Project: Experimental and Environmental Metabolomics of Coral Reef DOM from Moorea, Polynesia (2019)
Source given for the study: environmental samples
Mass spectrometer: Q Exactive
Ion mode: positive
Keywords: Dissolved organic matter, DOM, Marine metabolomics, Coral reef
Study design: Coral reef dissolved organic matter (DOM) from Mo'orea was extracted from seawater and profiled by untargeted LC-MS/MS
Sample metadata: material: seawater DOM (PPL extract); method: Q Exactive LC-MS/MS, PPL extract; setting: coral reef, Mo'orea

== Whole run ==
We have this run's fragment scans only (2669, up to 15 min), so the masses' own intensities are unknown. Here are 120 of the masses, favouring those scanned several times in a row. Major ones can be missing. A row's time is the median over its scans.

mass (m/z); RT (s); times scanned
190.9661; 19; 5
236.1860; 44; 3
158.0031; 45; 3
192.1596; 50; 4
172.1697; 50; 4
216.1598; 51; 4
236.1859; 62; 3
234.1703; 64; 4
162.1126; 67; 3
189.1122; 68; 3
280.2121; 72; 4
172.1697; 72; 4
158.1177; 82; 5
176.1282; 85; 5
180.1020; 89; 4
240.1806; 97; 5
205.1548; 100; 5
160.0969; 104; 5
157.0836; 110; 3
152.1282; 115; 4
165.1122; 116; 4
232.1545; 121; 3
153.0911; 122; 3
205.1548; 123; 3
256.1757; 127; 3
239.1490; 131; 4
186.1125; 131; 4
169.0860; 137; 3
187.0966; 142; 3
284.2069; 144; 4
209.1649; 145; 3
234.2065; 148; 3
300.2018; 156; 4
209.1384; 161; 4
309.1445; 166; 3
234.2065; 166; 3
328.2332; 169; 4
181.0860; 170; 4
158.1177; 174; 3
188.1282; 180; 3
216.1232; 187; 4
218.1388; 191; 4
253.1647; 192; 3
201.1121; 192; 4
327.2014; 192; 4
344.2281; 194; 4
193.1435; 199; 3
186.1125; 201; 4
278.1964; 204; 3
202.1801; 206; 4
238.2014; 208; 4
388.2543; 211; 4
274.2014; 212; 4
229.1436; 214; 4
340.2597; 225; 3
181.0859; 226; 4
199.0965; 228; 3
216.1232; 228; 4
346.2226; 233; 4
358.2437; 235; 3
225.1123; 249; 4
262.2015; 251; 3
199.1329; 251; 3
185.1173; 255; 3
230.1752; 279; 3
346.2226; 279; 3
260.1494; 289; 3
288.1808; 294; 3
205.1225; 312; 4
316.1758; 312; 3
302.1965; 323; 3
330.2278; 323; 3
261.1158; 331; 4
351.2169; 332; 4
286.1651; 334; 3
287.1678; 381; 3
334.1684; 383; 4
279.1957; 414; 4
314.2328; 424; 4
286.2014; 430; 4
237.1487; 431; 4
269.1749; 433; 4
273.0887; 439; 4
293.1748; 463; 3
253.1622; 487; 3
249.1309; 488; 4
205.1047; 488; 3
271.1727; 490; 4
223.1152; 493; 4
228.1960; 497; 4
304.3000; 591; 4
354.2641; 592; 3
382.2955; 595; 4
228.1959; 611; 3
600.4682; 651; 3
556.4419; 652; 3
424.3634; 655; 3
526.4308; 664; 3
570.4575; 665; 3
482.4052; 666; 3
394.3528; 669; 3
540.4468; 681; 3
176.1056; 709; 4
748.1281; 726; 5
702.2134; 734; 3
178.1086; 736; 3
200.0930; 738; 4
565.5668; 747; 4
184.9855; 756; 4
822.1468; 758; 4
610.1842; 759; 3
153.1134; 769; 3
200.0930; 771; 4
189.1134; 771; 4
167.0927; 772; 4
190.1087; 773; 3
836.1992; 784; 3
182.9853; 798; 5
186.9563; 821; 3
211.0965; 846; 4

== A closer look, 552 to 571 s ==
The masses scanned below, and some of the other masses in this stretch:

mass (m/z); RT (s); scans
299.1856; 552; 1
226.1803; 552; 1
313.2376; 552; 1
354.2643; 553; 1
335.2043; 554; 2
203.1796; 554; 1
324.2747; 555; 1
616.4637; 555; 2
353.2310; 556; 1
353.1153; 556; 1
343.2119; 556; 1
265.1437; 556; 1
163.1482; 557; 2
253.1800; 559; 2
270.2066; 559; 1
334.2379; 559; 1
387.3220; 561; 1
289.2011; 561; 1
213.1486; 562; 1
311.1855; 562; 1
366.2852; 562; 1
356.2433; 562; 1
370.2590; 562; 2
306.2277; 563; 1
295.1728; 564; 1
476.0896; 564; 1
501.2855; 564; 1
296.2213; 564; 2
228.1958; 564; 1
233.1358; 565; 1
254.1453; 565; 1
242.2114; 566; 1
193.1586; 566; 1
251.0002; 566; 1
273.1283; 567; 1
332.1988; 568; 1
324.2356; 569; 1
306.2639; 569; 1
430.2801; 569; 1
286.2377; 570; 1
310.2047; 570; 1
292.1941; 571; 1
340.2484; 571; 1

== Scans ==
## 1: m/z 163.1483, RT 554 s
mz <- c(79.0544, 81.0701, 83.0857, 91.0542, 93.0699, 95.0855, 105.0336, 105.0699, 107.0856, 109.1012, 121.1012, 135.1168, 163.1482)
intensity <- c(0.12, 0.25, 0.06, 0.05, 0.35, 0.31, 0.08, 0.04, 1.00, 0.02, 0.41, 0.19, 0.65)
Composition C12H19+; not identified further. Possibly formed in the source.
Assigned peaks:
163.1482: C12H19+ (precursor)
135.1168: C10H15+ (C2H4 lost)
107.0856: C8H11+ (C4H8 lost)
95.0855: C7H11+ (C5H8 lost)
93.0699: C7H9+ (C5H10 lost)
91.0542: C7H7+ (C5H12 lost)
83.0857: C6H11+ (C6H8 lost)
81.0701: C6H9+ (C6H10 lost)
79.0544: C6H7+ (C6H12 lost)

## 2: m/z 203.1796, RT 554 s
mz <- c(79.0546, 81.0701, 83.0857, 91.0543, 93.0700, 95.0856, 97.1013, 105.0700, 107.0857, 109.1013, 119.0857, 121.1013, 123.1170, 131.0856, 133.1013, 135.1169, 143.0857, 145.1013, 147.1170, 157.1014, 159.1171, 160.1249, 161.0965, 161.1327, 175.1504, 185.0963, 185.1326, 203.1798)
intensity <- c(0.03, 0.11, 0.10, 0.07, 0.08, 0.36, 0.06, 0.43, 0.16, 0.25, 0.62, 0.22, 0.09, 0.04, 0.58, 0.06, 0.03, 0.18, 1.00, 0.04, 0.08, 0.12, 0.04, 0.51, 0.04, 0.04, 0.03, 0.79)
Composition C15H23+; not identified further.
Assigned peaks:
203.1798: C15H23+ (precursor)
161.1327: C12H17+ (C3H6 lost)
160.1249: C12H16+•
159.1171: C12H15+ (C3H8 lost)
147.1170: C11H15+ (C4H8 lost)
145.1013: C11H13+ (C4H10 lost)
135.1169: C10H15+ (C5H8 lost)
123.1170: C9H15+ (C6H8 lost)
119.0857: C9H11+ (C6H12 lost)
109.1013: C8H13+ (C7H10 lost)
107.0857: C8H11+ (C7H12 lost)
105.0700: C8H9+ (C7H14 lost)
97.1013: C7H13+ (C8H10 lost)
95.0856: C7H11+ (C8H12 lost)
93.0700: C7H9+ (C8H14 lost)
91.0543: C7H7+ (C8H16 lost)
83.0857: C6H11+ (C9H12 lost)
81.0701: C6H9+ (C9H14 lost)

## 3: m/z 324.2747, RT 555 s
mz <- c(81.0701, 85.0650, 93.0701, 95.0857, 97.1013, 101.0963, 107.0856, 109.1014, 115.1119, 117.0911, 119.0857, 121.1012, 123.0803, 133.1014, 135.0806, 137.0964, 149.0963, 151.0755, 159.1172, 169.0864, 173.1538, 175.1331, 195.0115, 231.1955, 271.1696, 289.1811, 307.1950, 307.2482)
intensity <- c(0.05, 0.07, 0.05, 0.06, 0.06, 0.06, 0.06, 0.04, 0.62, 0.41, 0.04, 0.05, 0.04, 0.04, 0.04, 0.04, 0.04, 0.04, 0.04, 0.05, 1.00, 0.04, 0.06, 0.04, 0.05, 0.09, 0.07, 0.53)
Ion C16H38NO5+, likely [M+NH4]+ of C16H34O5; structure open.
Assigned peaks:
307.2482: C16H35O5+ (NH3 lost)
231.1955: C13H27O3+
175.1331: C9H19O3+
173.1538: C10H21O2+
135.0806: C9H11O+
117.0911: C6H13O2+
115.1119: C7H15O+
109.1014: C8H13+
107.0856: C8H11+
101.0963: C6H13O+
97.1013: C7H13+
95.0857: C7H11+
93.0701: C7H9+
85.0650: C5H9O+
81.0701: C6H9+
Possible structures for C16H34O5 [M+NH4]+ (probability):
CCCCOCC(C)OCC(C)OCC(C)OCC(C)O (0.10)
3-[3-[3-(3-butoxypropoxy)propoxy]propoxy]propan-1-ol, CCCCOCCCOCCCOCCCOCCCO (0.04)
something else (0.86)

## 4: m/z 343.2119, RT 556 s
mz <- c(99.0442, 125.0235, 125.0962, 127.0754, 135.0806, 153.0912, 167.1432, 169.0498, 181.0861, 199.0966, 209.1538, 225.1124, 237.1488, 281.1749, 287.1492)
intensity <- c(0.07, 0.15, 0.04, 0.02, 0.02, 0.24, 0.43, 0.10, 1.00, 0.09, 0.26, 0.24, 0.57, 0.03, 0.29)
Ion C18H31O6+, likely [M+H]+ of C18H30O6; structure open.
Assigned peaks:
287.1492: C14H23O6+ (C4H8 lost)
237.1488: C14H21O3+ (C4H10O3 lost)
225.1124: C12H17O4+ (C6H14O2 lost)
209.1538: C13H21O2+ (C5H10O4 lost)
199.0966: C10H15O4+ (C8H16O2 lost)
181.0861: C10H13O3+ (C8H18O3 lost)
169.0498: C8H9O4+ (C10H22O2 lost)
167.1432: C11H19O+ (C7H12O5 lost)
153.0912: C9H13O2+ (C9H18O4 lost)
125.0235: C6H5O3+
99.0442: C5H7O2+

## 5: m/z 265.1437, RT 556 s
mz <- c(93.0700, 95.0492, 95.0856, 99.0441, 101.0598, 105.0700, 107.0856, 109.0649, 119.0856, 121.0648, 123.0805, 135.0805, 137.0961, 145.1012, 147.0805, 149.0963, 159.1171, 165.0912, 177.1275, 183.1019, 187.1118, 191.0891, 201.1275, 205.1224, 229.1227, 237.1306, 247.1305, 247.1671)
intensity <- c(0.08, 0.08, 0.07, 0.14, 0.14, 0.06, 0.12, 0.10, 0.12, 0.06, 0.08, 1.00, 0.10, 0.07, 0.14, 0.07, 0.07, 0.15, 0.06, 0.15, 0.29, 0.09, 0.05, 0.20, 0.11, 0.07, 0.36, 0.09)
Composition C15H21O4+; not identified further.
Assigned peaks:
229.1227: C15H17O2+ (2 H2O lost)
205.1224: C13H17O2+ (C2H4O2 lost)
201.1275: C14H17O+ (CH2O2 + H2O lost)
187.1118: C13H15O+ (C2H6O3 lost)
183.1019: C10H15O3+ (C5H6O lost)
177.1275: C12H17O+ (C3H4O3 lost)
165.0912: C10H13O2+ (C5H8O2 lost)
159.1171: C12H15+ (C3H6O4 lost)
149.0963: C10H13O+ (C5H8O3 lost)
147.0805: C10H11O+ (C5H10O3 lost)
145.1012: C11H13+ (C4H8O4 lost)
137.0961: C9H13O+ (C6H8O3 lost)
135.0805: C9H11O+ (C6H10O3 lost)
121.0648: C8H9O+ (C7H12O3 lost)
119.0856: C9H11+ (C6H10O4 lost)
109.0649: C7H9O+ (C8H12O3 lost)
107.0856: C8H11+ (C7H10O4 lost)
105.0700: C8H9+ (C7H12O4 lost)
101.0598: C5H9O2+ (C10H12O2 lost)
99.0441: C5H7O2+ (C10H14O2 lost)
95.0856: C7H11+ (C8H10O4 lost)
95.0492: C6H7O+ (C9H14O3 lost)
93.0700: C7H9+ (C8H12O4 lost)

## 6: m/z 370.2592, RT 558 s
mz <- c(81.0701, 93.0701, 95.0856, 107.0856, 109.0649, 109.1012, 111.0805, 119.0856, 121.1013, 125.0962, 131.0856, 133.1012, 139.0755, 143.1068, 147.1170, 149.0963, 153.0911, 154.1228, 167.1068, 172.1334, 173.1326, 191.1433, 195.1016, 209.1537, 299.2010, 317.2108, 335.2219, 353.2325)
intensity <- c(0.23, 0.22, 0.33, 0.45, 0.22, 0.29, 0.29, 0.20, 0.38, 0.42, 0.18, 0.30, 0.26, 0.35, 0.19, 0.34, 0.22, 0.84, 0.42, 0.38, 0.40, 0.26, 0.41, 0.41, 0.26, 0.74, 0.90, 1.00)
Composition C20H36NO5+; not identified further.
Assigned peaks:
353.2325: C20H33O5+ (NH3 lost)
335.2219: C20H31O4+ (H2O + NH3 lost)
317.2108: C20H29O3+ (2 H2O + NH3 lost)
299.2010: C20H27O2+
209.1537: C13H21O2+ (C7H15NO3 lost)
195.1016: C11H15O3+ (C9H21NO2 lost)
191.1433: C13H19O+ (C7H17NO4 lost)
173.1326: C13H17+
172.1334: C9H18NO2+ (C11H18O3 lost)
167.1068: C10H15O2+
154.1228: C9H16NO+
153.0911: C9H13O2+
149.0963: C10H13O+
147.1170: C11H15+
143.1068: C8H15O2+
139.0755: C8H11O2+
131.0856: C10H11+
125.0962: C8H13O+
119.0856: C9H11+
111.0805: C7H11O+
109.1012: C8H13+
109.0649: C7H9O+
107.0856: C8H11+
95.0856: C7H11+
93.0701: C7H9+
81.0701: C6H9+

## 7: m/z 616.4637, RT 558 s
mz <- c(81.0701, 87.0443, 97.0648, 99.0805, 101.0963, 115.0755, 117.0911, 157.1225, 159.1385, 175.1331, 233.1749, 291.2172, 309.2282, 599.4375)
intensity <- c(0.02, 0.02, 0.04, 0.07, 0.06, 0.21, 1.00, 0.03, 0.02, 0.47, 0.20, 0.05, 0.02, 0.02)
PPG (10), CC(O)COC(C)COC(C)COC(C)COC(C)COC(C)COC(C)COC(C)COC(C)COC(C)CO or a close isomer (C30H62O11, [M+NH4]+). Class: Organooxygen compounds.
Assigned peaks:
291.2172: C15H31O5+
233.1749: C12H25O4+
175.1331: C9H19O3+
117.0911: C6H13O2+
115.0755: C6H11O2+
101.0963: C6H13O+
99.0805: C6H11O+
Possible structures for C30H62O11 [M+NH4]+ (probability):
PPG (10), CC(O)COC(C)COC(C)COC(C)COC(C)COC(C)COC(C)COC(C)COC(C)COC(C)CO (0.48)
CC(O)COC(C)COC(C)COC(C)COC(C)COCC(C)OCC(C)OCC(C)OCC(C)OCC(C)O (0.10)
something else (0.42)

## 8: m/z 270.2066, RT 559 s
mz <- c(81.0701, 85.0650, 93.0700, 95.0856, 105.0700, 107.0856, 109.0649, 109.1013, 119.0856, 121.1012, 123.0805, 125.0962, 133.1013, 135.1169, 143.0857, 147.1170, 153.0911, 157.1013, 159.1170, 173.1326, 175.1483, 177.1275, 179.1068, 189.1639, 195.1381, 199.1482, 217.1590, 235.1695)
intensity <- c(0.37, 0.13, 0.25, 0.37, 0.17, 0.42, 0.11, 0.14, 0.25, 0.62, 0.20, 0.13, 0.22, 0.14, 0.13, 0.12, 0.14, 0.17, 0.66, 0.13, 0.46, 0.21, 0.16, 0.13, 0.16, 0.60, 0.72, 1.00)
Ion C15H28NO3+, likely [M+NH4]+ of C15H24O3; structure open.
Assigned peaks:
235.1695: C15H23O2+ (H2O + NH3 lost)
217.1590: C15H21O+ (2 H2O + NH3 lost)
199.1482: C15H19+
195.1381: C12H19O2+ (C3H9NO lost)
189.1639: C14H21+
177.1275: C12H17O+
175.1483: C13H19+
173.1326: C13H17+
159.1170: C12H15+
157.1013: C12H13+
153.0911: C9H13O2+ (C6H15NO lost)
147.1170: C11H15+
143.0857: C11H11+
135.1169: C10H15+ (C5H13NO3 lost)
125.0962: C8H13O+ (C7H15NO2 lost)
119.0856: C9H11+
109.1013: C8H13+ (C7H15NO3 lost)
109.0649: C7H9O+ (C8H19NO2 lost)
107.0856: C8H11+ (C7H17NO3 lost)
105.0700: C8H9+
95.0856: C7H11+ (C8H17NO3 lost)
93.0700: C7H9+ (C8H19NO3 lost)
85.0650: C5H9O+ (C10H19NO2 lost)
81.0701: C6H9+ (C9H19NO3 lost)

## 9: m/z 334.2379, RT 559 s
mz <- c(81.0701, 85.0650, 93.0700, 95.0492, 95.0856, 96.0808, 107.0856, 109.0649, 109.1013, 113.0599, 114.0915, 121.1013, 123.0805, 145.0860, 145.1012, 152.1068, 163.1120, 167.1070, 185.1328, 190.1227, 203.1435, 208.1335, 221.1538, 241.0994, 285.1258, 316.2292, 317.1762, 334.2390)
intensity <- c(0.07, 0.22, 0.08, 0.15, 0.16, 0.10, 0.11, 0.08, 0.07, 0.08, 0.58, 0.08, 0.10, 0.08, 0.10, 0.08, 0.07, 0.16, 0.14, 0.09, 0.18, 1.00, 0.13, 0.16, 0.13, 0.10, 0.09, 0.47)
Composition C20H32NO3+; not identified further.
Assigned peaks:
334.2390: C20H32NO3+ (precursor)
221.1538: C14H21O2+ (C6H11NO lost)
208.1335: C12H18NO2+ (C8H14O lost)
203.1435: C14H19O+ (C6H13NO2 lost)
190.1227: C12H16NO+ (C8H16O2 lost)
185.1328: C14H17+ (C6H15NO3 lost)
167.1070: C10H15O2+ (C10H17NO lost)
163.1120: C11H15O+ (C9H17NO2 lost)
152.1068: C9H14NO+ (C11H18O2 lost)
145.1012: C11H13+ (C9H19NO3 lost)
145.0860: C7H13O3+ (C13H19N lost)
114.0915: C6H12NO+
113.0599: C6H9O2+
109.1013: C8H13+
109.0649: C7H9O+
107.0856: C8H11+
96.0808: C6H10N+
95.0856: C7H11+
95.0492: C6H7O+
93.0700: C7H9+
85.0650: C5H9O+
81.0701: C6H9+

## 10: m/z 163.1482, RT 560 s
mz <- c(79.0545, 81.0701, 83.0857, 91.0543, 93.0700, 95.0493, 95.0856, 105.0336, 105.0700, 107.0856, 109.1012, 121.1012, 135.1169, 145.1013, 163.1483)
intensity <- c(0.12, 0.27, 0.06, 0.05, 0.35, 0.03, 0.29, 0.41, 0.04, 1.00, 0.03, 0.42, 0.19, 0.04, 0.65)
Composition C12H19+; not identified further.
Assigned peaks:
163.1483: C12H19+ (precursor)
135.1169: C10H15+ (C2H4 lost)
107.0856: C8H11+ (C4H8 lost)
105.0700: C8H9+ (C4H10 lost)
95.0856: C7H11+ (C5H8 lost)
93.0700: C7H9+ (C5H10 lost)
91.0543: C7H7+ (C5H12 lost)
83.0857: C6H11+ (C6H8 lost)
81.0701: C6H9+ (C6H10 lost)
79.0545: C6H7+ (C6H12 lost)

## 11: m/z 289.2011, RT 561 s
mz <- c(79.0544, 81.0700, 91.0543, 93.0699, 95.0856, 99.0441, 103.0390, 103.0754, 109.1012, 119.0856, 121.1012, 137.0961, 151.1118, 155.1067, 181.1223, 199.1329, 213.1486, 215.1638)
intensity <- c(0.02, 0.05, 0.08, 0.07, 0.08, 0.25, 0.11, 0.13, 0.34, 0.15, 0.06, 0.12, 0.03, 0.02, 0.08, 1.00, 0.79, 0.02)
Ion C15H29O5+, likely [M+H]+ of C15H28O5; structure open.
Assigned peaks:
213.1486: C12H21O3+ (C3H8O2 lost)
199.1329: C11H19O3+ (C4H10O2 lost)
137.0961: C9H13O+
119.0856: C9H11+
109.1012: C8H13+ (C7H16O5 lost)
103.0754: C5H11O2+ (C10H18O3 lost)
103.0390: C4H7O3+ (C11H22O2 lost)
99.0441: C5H7O2+ (C10H22O3 lost)
95.0856: C7H11+ (C8H18O5 lost)
93.0699: C7H9+
91.0543: C7H7+
81.0700: C6H9+

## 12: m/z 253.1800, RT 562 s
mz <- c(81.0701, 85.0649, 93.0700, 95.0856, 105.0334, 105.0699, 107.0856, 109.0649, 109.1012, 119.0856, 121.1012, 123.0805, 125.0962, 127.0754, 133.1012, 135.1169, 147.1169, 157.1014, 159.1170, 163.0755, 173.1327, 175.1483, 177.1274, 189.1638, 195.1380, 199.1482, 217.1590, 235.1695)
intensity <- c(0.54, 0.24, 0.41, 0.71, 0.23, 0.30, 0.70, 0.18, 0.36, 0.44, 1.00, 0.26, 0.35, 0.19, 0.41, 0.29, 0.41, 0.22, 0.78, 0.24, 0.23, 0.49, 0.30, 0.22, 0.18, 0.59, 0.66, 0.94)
Ion C15H25O3+, likely [M+H]+ of C15H24O3; structure open.
Assigned peaks:
235.1695: C15H23O2+ (H2O lost)
217.1590: C15H21O+ (2 H2O lost)
199.1482: C15H19+ (3 H2O lost)
195.1380: C12H19O2+ (C3H6O lost)
189.1638: C14H21+ (CH2O2 + H2O lost)
177.1274: C12H17O+ (C3H8O2 lost)
175.1483: C13H19+ (C2H6O3 lost)
173.1327: C13H17+
159.1170: C12H15+
157.1014: C12H13+
147.1169: C11H15+ (C4H10O3 lost)
135.1169: C10H15+ (C5H10O3 lost)
127.0754: C7H11O2+ (C8H14O lost)
125.0962: C8H13O+ (C7H12O2 lost)
119.0856: C9H11+ (C6H14O3 lost)
109.1012: C8H13+ (C7H12O3 lost)
109.0649: C7H9O+ (C8H16O2 lost)
107.0856: C8H11+ (C7H14O3 lost)
105.0699: C8H9+ (C7H16O3 lost)
105.0334: C7H5O+
95.0856: C7H11+ (C8H14O3 lost)
93.0700: C7H9+ (C8H16O3 lost)
85.0649: C5H9O+ (C10H16O2 lost)
81.0701: C6H9+ (C9H16O3 lost)
Possible structures for C15H24O3 [M+H]+ (probability):
tricinonoic acid, C=C(C=CC(CCC(C)=O)C(C)C)CCC(=O)O (0.15)
7-methylidene-10-oxo-4-propan-2-ylundec-5-enoic acid, C=C(C=CC(CCC(=O)O)C(C)C)CCC(C)=O (0.08)
something else (0.77)

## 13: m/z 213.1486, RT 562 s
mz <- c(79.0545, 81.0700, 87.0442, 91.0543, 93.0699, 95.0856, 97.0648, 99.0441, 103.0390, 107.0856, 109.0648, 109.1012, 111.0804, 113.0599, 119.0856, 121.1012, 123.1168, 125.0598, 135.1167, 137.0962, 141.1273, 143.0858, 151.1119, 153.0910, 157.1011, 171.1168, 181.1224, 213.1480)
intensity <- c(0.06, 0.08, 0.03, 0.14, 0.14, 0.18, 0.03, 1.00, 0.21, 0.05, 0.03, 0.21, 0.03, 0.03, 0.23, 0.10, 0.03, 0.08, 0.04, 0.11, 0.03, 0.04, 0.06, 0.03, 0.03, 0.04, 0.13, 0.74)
Composition C12H21O3+; not identified further.
Assigned peaks:
213.1480: C12H21O3+ (precursor)
181.1224: C11H17O2+ (CH4O lost)
151.1119: C10H15O+ (C2H6O2 lost)
143.0858: C11H11+
137.0962: C9H13O+ (C3H8O2 lost)
125.0598: C7H9O2+ (C5H12O lost)
119.0856: C9H11+
109.1012: C8H13+ (C4H8O3 lost)
107.0856: C8H11+ (C4H10O3 lost)
103.0390: C4H7O3+ (C8H14 lost)
99.0441: C5H7O2+ (C7H14O lost)
95.0856: C7H11+ (C5H10O3 lost)
93.0699: C7H9+ (C5H12O3 lost)
91.0543: C7H7+
81.0700: C6H9+ (C6H12O3 lost)
79.0545: C6H7+ (C6H14O3 lost)

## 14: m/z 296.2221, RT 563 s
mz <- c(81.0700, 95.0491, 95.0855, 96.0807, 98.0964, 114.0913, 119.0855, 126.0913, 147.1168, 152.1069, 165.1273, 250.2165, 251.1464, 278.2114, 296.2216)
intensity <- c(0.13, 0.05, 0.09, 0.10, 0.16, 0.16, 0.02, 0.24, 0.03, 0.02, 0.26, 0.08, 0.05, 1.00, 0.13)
Composition C17H30NO3+; not identified further.
Assigned peaks:
296.2216: C17H30NO3+ (precursor)
278.2114: C17H28NO2+ (H2O lost)
250.2165: C16H28NO+ (CH2O2 lost)
165.1273: C11H17O+ (C6H13NO2 lost)
126.0913: C7H12NO+ (C10H18O2 lost)
114.0913: C6H12NO+ (C11H18O2 lost)
98.0964: C6H12N+ (C11H18O3 lost)
96.0807: C6H10N+
95.0855: C7H11+
95.0491: C6H7O+
81.0700: C6H9+

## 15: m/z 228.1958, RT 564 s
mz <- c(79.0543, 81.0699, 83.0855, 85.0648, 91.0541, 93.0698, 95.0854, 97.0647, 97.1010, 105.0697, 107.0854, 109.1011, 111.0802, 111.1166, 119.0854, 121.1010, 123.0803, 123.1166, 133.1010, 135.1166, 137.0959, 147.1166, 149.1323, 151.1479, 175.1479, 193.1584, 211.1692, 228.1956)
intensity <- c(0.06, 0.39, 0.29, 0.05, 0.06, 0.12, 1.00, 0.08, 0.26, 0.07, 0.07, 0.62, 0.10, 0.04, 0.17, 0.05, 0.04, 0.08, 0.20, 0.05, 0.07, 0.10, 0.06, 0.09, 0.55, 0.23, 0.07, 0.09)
Composition C13H26NO2+; not identified further.
Assigned peaks:
228.1956: C13H26NO2+ (precursor)
211.1692: C13H23O2+ (NH3 lost)
193.1584: C13H21O+ (H2O + NH3 lost)
175.1479: C13H19+ (2 H2O + NH3 lost)
151.1479: C11H19+ (C2H7NO2 lost)
149.1323: C11H17+
147.1166: C11H15+
135.1166: C10H15+
123.1166: C9H15+ (C4H11NO2 lost)
119.0854: C9H11+
111.1166: C8H15+ (C5H11NO2 lost)
111.0802: C7H11O+ (C6H15NO lost)
109.1011: C8H13+ (C5H13NO2 lost)
107.0854: C8H11+
105.0697: C8H9+
97.1010: C7H13+ (C6H13NO2 lost)
97.0647: C6H9O+ (C7H17NO lost)
95.0854: C7H11+ (C6H15NO2 lost)
93.0698: C7H9+
91.0541: C7H7+
85.0648: C5H9O+ (C8H17NO lost)
83.0855: C6H11+ (C7H15NO2 lost)
81.0699: C6H9+ (C7H17NO2 lost)
79.0543: C6H7+

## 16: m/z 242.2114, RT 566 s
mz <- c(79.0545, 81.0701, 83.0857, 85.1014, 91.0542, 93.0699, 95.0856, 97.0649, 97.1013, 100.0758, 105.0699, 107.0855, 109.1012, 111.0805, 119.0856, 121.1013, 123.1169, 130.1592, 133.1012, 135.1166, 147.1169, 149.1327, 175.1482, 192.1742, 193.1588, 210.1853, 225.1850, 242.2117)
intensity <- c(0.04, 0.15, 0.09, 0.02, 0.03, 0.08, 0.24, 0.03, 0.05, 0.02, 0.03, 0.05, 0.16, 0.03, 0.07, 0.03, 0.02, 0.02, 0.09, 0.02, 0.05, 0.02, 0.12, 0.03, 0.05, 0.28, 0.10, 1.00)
Composition C14H28NO2+; not identified further.
Assigned peaks:
242.2117: C14H28NO2+ (precursor)
225.1850: C14H25O2+ (NH3 lost)
210.1853: C13H24NO+ (CH4O lost)
193.1588: C13H21O+
192.1742: C13H22N+
175.1482: C13H19+
149.1327: C11H17+
147.1169: C11H15+
130.1592: C8H20N+ (C6H8O2 lost)
123.1169: C9H15+ (C5H13NO2 lost)
119.0856: C9H11+
111.0805: C7H11O+ (C7H17NO lost)
109.1012: C8H13+ (C6H15NO2 lost)
107.0855: C8H11+
105.0699: C8H9+
100.0758: C5H10NO+ (C9H18O lost)
97.1013: C7H13+ (C7H15NO2 lost)
97.0649: C6H9O+ (C8H19NO lost)
95.0856: C7H11+ (C7H17NO2 lost)
93.0699: C7H9+
91.0542: C7H7+
85.1014: C6H13+ (C8H15NO2 lost)
83.0857: C6H11+ (C8H17NO2 lost)
81.0701: C6H9+ (C8H19NO2 lost)
79.0545: C6H7+

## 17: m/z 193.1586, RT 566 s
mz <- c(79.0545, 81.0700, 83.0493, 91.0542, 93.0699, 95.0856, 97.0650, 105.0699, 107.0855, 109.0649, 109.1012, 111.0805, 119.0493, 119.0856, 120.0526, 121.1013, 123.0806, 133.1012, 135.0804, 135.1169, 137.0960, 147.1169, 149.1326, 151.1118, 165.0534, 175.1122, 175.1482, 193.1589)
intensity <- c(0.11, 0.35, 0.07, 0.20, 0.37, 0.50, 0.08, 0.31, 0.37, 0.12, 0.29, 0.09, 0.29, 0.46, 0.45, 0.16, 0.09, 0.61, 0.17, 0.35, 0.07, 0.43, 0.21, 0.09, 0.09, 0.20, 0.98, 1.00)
Composition C13H21O+; not identified further. Possibly formed in the source.
Assigned peaks:
193.1589: C13H21O+ (precursor)
175.1482: C13H19+ (H2O lost)
151.1118: C10H15O+ (C3H6 lost)
149.1326: C11H17+ (C2H4O lost)
147.1169: C11H15+ (C2H6O lost)
137.0960: C9H13O+ (C4H8 lost)
135.1169: C10H15+ (C3H6O lost)
135.0804: C9H11O+ (C4H10 lost)
119.0856: C9H11+ (C4H10O lost)
111.0805: C7H11O+ (C6H10 lost)
109.1012: C8H13+ (C5H8O lost)
109.0649: C7H9O+ (C6H12 lost)
107.0855: C8H11+ (C5H10O lost)
105.0699: C8H9+ (C5H12O lost)
97.0650: C6H9O+ (C7H12 lost)
95.0856: C7H11+ (C6H10O lost)
93.0699: C7H9+ (C6H12O lost)
91.0542: C7H7+ (C6H14O lost)
83.0493: C5H7O+ (C8H14 lost)
81.0700: C6H9+ (C7H12O lost)
79.0545: C6H7+ (C7H14O lost)

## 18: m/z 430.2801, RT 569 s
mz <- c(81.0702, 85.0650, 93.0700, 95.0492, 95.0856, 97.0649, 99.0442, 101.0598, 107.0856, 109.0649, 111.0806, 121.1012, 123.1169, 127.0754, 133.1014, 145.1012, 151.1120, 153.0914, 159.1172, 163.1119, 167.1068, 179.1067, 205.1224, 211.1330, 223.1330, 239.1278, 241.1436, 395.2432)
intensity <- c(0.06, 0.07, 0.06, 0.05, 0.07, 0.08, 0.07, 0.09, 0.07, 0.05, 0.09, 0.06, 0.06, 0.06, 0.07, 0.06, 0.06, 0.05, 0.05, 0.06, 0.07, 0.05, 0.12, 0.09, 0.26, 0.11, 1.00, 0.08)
Ion C22H40NO7+, likely [M+NH4]+ of C22H36O7; structure open.
Assigned peaks:
395.2432: C22H35O6+ (H2O + NH3 lost)
241.1436: C13H21O4+ (C9H19NO3 lost)
239.1278: C13H19O4+ (C9H21NO3 lost)
223.1330: C13H19O3+
211.1330: C12H19O3+
205.1224: C13H17O2+
179.1067: C11H15O2+
167.1068: C10H15O2+
163.1119: C11H15O+
159.1172: C12H15+
153.0914: C9H13O2+
151.1120: C10H15O+
145.1012: C11H13+
127.0754: C7H11O2+
123.1169: C9H15+
111.0806: C7H11O+
109.0649: C7H9O+
107.0856: C8H11+
101.0598: C5H9O2+
99.0442: C5H7O2+
97.0649: C6H9O+
95.0856: C7H11+
95.0492: C6H7O+
93.0700: C7H9+
85.0650: C5H9O+
81.0702: C6H9+

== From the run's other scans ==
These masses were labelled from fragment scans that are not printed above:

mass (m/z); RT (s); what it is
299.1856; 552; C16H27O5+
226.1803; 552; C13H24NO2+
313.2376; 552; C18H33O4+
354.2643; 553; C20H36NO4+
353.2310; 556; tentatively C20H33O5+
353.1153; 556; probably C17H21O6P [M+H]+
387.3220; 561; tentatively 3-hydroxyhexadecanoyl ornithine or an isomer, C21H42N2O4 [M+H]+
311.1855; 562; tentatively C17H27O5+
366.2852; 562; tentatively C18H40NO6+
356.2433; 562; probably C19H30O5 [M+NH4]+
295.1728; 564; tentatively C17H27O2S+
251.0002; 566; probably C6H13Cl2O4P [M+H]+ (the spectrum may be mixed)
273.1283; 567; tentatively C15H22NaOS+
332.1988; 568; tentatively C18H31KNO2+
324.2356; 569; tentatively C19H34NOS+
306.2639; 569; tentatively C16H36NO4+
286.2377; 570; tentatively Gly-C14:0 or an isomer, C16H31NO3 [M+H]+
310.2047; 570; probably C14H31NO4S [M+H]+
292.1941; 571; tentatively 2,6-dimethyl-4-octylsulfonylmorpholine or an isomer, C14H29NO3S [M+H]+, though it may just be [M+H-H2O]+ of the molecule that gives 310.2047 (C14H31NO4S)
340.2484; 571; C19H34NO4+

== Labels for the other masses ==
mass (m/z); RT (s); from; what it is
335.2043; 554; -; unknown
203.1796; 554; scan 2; C15H23+
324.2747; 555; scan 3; probably C16H34O5 [M+NH4]+
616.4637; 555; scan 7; PPG (10) or an isomer, C30H62O11 [M+NH4]+, usually a lab contaminant
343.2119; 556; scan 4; probably C18H30O6 [M+H]+
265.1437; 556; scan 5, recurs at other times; C15H21O4+ (perhaps background, or a peak's tail)
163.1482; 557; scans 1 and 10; C12H19+
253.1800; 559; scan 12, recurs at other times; probably C15H24O3 [M+H]+ (perhaps background, or a peak's tail)
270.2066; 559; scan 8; probably C15H24O3 [M+NH4]+
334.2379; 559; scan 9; C20H32NO3+
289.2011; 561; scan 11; probably C15H28O5 [M+H]+
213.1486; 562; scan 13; C12H21O3+
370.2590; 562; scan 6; C20H36NO5+
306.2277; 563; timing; probably [M+NH4]+ of the molecule that gives 289.2011 (C15H28O5)
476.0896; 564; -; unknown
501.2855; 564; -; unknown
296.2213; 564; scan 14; C17H30NO3+
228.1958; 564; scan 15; C13H26NO2+
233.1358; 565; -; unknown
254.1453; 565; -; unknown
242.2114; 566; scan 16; C14H28NO2+
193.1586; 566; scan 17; C13H21O+
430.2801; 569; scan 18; probably C22H36O7 [M+NH4]+

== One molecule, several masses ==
- At 561 s, 2 masses probably come from one molecule, C15H28O5: 289.2011 [M+H]+ and 306.2277 [M+NH4]+.